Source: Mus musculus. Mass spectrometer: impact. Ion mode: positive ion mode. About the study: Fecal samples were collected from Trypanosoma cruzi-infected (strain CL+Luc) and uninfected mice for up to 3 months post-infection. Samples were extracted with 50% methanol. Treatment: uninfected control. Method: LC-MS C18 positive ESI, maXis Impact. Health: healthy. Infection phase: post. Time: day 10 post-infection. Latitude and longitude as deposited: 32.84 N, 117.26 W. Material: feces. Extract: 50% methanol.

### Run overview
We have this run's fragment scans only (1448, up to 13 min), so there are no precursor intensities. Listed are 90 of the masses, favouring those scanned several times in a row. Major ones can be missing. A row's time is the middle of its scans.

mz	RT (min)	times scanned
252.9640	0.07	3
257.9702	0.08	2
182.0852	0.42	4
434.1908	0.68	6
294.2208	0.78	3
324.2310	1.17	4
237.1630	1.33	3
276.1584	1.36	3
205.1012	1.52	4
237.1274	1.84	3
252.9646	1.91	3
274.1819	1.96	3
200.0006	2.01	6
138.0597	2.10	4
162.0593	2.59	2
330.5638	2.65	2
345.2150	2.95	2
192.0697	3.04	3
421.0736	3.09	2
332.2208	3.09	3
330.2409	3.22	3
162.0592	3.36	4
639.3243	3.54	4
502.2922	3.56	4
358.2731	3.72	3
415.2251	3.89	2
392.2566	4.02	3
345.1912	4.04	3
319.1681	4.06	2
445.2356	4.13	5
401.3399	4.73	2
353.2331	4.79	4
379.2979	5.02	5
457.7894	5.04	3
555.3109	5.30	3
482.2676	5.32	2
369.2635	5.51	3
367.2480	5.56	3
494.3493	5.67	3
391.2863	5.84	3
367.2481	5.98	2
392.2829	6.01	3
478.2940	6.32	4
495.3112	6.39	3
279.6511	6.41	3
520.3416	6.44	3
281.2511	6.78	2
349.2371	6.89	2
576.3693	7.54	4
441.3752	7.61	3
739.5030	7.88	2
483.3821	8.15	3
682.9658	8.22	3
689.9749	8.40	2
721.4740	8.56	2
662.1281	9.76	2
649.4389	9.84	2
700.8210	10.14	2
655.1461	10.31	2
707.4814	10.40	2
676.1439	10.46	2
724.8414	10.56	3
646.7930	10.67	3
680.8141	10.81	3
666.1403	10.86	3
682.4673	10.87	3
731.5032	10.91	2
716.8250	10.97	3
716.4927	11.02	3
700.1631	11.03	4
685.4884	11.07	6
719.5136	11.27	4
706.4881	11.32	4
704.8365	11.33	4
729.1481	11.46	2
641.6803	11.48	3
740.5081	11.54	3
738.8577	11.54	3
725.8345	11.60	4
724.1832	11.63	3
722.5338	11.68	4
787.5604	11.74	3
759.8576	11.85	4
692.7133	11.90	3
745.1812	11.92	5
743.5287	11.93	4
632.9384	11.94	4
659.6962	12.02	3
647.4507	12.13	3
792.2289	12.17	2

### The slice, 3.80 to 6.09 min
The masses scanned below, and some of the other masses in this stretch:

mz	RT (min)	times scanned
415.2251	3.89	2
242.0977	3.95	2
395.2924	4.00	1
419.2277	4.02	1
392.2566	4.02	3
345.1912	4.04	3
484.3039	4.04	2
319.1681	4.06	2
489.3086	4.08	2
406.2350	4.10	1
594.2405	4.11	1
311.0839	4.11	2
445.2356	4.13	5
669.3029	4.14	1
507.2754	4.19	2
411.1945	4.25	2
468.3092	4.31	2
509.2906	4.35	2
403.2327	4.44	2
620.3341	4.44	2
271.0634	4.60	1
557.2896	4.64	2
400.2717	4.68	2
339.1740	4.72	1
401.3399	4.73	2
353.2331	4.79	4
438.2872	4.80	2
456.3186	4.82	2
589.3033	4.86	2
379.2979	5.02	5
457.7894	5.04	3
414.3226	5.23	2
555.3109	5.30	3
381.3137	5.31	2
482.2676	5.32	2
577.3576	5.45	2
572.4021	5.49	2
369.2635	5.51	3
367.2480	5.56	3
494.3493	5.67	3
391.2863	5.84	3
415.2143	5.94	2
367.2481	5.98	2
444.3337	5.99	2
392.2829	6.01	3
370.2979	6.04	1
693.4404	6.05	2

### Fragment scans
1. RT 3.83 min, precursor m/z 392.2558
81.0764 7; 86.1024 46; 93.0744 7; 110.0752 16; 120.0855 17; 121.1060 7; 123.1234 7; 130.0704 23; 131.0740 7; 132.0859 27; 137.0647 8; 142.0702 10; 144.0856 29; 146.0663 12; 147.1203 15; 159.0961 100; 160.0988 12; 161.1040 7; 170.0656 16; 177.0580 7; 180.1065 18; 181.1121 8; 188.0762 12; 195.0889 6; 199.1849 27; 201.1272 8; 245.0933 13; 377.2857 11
C21H34N3O4+; most likely C21H33N3O4 as [M+H]+. No structure assigned. Some main peaks are unassigned, so the spectrum may be mixed.

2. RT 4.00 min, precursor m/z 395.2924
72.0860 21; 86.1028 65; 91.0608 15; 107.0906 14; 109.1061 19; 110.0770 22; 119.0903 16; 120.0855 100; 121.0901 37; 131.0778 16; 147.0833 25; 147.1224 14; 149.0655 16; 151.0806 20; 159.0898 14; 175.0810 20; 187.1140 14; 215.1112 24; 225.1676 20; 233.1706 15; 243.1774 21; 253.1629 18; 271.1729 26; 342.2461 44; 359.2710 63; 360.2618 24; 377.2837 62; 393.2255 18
Mass differences fit H2O to 377.2837, 2 H2O to 359.2710. Ion formula probably C22H39N2O4+. This scan alone may not settle the call. Some main peaks are unassigned, so the spectrum may be mixed.

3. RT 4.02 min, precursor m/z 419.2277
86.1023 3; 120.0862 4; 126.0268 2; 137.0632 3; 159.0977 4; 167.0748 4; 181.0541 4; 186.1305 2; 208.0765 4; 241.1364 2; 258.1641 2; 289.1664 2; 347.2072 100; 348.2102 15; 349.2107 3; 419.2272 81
C18H36NaO9+; most likely C18H36O9 as [M+Na]+. No structure assigned.
Possible structures for C18H36O9 [M+Na]+ (probability): CCCOCCOCCOCCOCCOCCOCCOCCC(=O)O, p=0.06; O=C(O)CCOCCCOCCCOCCCOCCCOCC(O)CO (in silico), p=0.04; CC(C)OCCOCCOCCOCCOCCOCCOCCC(=O)O, p=0.04; COCCOCCOCCOCCOCCCOCCCOCCC(=O)O (in silico), p=0.03; other, p=0.83

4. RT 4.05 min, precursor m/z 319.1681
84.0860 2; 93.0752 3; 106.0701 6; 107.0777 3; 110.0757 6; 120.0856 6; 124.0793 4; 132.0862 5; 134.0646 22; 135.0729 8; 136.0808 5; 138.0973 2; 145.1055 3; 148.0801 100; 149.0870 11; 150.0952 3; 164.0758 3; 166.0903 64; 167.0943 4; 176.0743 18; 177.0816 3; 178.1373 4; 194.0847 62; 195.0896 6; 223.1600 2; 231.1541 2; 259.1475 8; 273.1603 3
Ion formula C17H23N2O4+; adduct and structure open. This scan alone may not settle the call. Some main peaks are unassigned, so the spectrum may be mixed.

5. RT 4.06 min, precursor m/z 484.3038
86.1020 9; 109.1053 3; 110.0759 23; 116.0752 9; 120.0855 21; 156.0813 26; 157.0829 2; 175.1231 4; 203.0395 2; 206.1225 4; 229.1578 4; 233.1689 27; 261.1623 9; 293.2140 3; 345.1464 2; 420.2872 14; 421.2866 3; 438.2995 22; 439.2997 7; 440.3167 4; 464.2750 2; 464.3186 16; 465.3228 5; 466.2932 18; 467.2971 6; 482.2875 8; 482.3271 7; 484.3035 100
Mass differences fit H2O to 466.2932, CO2 to 440.3167, CH2O2 to 438.2995, CH2O2 + H2O to 420.2872. Formula: undetermined. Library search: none.

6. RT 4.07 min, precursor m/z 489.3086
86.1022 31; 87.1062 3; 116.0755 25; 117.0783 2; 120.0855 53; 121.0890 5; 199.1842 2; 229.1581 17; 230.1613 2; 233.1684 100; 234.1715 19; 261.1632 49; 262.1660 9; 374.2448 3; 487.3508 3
Ion formula C26H41N4O5+; adduct and structure open. Some main peaks are unassigned, so the spectrum may be mixed.

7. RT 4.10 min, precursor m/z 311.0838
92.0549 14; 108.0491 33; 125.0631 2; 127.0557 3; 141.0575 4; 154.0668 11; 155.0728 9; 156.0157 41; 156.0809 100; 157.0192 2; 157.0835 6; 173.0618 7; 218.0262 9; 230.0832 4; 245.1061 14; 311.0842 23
[M+H]+ of C12H14N4O4S, probably Sulfadimethoxine, COc1cc(NS(=O)(=O)c2ccc(N)cc2)nc(OC)n1. Likely class: Benzene and substituted derivatives.
Possible structures for C12H14N4O4S [M+H]+ (probability): Sulfadimethoxine, COc1cc(NS(=O)(=O)c2ccc(N)cc2)nc(OC)n1, p=0.78; sulphamoprine, COc1cc(OC)nc(NS(=O)(=O)c2ccc(N)cc2)n1, p=0.09; Sulfadoxine, COc1ncnc(NS(=O)(=O)c2ccc(N)cc2)c1OC, p=0.05; other, p=0.08

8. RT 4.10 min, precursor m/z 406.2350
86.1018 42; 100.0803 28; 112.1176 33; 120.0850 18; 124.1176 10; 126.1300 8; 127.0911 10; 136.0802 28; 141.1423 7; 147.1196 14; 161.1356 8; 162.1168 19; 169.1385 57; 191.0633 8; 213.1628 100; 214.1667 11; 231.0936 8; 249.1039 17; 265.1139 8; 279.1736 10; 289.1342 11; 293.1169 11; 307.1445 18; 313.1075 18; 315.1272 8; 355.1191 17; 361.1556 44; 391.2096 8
Ion formula probably C21H32N3O5+. This scan alone may not settle the call. Some main peaks are unassigned, so the spectrum may be mixed.

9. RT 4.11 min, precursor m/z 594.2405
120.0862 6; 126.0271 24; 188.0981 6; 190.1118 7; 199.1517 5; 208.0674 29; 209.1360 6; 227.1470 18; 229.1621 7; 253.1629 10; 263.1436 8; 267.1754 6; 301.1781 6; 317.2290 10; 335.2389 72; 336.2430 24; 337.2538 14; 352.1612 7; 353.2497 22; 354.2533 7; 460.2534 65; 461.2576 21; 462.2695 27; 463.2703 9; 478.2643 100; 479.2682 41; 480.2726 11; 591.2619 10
C26H44NO10S2+; most likely C26H43NO10S2 as [M+H]+. No structure assigned.
Possible structures for C26H43NO10S2 [M+H]+ (probability): CC(CCC(=O)NCCS(=O)(=O)O)C1CCC2C3C(=O)CC4CC(OS(=O)(=O)O)CCC4(C)C3CC(O)C12C (in silico), p=0.04; CC(CCC(=O)NCCS(=O)(=O)O)C1CCC2C3C(OS(=O)(=O)O)CC4CC(=O)CCC4(C)C3CC(O)C12C (in silico), p=0.03; CC(CCC(=O)NCCS(=O)(=O)O)C1CCC2C3C(O)CC4CC(=O)CCC4(C)C3CC(OS(=O)(=O)O)C12C (in silico), p=0.03; other, p=0.90

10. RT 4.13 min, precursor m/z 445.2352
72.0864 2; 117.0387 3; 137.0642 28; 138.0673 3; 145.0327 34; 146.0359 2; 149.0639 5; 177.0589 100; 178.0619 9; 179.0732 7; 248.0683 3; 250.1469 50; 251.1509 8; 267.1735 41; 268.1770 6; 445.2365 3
[M+H]+ of C24H32N2O6, probably JBIR-94, COc1cc(CCC(=O)NCCCCNC(=O)CCc2ccc(O)c(OC)c2)ccc1O.
Possible structures for C24H32N2O6 [M+H]+ (probability): JBIR-94, COc1cc(CCC(=O)NCCCCNC(=O)CCc2ccc(O)c(OC)c2)ccc1O, p=0.74; other, p=0.26

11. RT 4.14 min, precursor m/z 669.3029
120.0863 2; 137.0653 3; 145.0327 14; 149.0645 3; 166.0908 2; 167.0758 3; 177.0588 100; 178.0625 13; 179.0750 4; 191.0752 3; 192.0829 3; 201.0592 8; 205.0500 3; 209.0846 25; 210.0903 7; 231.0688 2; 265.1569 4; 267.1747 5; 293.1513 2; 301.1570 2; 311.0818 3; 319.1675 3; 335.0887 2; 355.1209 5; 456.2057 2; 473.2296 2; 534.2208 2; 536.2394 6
Ion formula probably C35H45N2O11+.

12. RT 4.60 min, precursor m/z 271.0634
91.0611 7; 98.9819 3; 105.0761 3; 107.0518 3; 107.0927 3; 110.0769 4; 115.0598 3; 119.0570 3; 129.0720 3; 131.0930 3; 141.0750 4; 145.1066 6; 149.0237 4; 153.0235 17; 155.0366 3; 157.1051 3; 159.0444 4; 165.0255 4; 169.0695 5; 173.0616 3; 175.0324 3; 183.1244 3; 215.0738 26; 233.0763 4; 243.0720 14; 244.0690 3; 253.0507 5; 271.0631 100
Ion formula probably C15H11O5+.

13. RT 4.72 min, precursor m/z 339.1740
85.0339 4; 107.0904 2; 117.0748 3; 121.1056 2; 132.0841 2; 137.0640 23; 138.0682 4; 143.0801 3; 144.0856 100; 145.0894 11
Ion formula probably C20H23N2O3+. This scan alone may not settle the call. Some main peaks are unassigned, so the spectrum may be mixed.

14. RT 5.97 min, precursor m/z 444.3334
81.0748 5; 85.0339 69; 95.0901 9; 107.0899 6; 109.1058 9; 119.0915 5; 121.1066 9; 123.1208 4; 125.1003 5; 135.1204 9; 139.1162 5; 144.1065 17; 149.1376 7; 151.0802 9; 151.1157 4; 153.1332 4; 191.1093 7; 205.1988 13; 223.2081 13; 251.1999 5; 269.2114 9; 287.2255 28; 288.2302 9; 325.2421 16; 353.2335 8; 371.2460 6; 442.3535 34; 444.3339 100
Ion formula probably C24H46NO6+.

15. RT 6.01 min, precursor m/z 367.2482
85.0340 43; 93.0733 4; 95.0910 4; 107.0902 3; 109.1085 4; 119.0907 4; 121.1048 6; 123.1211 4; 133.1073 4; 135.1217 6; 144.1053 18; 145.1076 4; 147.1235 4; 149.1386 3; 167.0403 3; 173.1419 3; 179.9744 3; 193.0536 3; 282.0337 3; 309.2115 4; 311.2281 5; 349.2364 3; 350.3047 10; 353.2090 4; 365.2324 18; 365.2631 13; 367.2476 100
Ion formula probably C21H35O5+. This scan alone may not settle the call.

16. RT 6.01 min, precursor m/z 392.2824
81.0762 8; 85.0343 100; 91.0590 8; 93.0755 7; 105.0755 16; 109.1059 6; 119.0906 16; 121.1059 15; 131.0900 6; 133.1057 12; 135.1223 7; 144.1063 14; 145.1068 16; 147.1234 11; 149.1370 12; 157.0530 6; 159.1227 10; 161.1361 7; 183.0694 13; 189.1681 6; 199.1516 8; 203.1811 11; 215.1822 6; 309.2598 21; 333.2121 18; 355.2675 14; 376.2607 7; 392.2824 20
Ion formula probably C23H38NO4+. Some main peaks are unassigned, so the spectrum may be mixed.

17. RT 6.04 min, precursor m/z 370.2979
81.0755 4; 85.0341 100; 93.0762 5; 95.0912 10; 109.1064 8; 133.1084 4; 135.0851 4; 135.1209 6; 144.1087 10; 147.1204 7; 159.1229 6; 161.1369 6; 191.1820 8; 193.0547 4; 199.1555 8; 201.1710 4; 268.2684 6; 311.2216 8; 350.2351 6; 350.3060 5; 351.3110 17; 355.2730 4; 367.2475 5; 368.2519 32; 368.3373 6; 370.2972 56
Ion formula probably C21H40NO4+. This scan alone may not settle the call. Some main peaks are unassigned, so the spectrum may be mixed.

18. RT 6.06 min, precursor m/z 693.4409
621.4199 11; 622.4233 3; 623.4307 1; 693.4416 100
C33H66NaO13+; most likely C33H66O13 as [M+Na]+. No structure assigned. This ion alone may not settle the call.

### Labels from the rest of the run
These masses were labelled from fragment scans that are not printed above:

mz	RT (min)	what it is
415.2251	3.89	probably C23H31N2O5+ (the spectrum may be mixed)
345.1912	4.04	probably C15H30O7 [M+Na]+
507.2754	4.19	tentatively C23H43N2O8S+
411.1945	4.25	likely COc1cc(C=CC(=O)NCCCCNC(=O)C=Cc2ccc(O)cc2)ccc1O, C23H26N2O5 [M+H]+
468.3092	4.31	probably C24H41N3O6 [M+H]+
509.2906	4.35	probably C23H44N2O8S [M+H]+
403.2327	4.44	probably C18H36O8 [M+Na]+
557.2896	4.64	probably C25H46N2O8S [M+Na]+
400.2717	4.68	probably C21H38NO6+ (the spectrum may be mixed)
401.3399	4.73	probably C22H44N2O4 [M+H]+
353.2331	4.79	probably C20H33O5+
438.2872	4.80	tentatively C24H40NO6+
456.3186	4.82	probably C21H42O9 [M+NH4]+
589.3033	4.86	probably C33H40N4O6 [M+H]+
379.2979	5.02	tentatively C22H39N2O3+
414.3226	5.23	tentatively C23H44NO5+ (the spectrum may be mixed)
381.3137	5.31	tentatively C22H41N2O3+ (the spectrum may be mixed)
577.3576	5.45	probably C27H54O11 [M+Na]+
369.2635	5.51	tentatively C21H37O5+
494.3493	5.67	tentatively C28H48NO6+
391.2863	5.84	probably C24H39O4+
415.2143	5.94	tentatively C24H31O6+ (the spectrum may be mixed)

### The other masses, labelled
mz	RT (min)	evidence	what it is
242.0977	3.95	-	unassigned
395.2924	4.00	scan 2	tentatively C22H39N2O4+ (the spectrum may be mixed)
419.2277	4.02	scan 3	probably C18H36O9 [M+Na]+, in a PEG-type series, so probably a contaminant
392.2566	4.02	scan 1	probably C21H33N3O4 [M+H]+ (the spectrum may be mixed)
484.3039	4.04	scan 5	unassigned
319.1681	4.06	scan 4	probably C17H23N2O4+ (the spectrum may be mixed)
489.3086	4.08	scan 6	probably C26H41N4O5+ (the spectrum may be mixed)
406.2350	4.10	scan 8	tentatively C21H32N3O5+ (the spectrum may be mixed)
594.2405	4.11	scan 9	probably C26H43NO10S2 [M+H]+
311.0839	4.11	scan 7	likely Sulfadimethoxine, C12H14N4O4S [M+H]+, often an added standard
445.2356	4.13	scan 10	likely JBIR-94, C24H32N2O6 [M+H]+
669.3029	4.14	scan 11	tentatively C35H45N2O11+
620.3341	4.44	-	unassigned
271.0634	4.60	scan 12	tentatively C15H11O5+
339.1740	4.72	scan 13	tentatively C20H23N2O3+ (the spectrum may be mixed)
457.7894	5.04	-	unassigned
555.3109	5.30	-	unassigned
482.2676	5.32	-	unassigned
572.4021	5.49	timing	probably [M+NH4]+ of the molecule that gives 577.3576 (C27H54O11)
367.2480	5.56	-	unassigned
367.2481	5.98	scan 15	tentatively C21H35O5+
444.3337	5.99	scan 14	tentatively C24H46NO6+
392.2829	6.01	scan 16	tentatively C23H38NO4+ (the spectrum may be mixed)
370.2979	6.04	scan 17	tentatively C21H40NO4+ (the spectrum may be mixed)
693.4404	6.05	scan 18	probably C33H66O13 [M+Na]+

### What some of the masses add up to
- At 5.45 min, 2 masses probably come from one molecule, C27H54O11: 577.3576 [M+Na]+ and 572.4021 [M+NH4]+.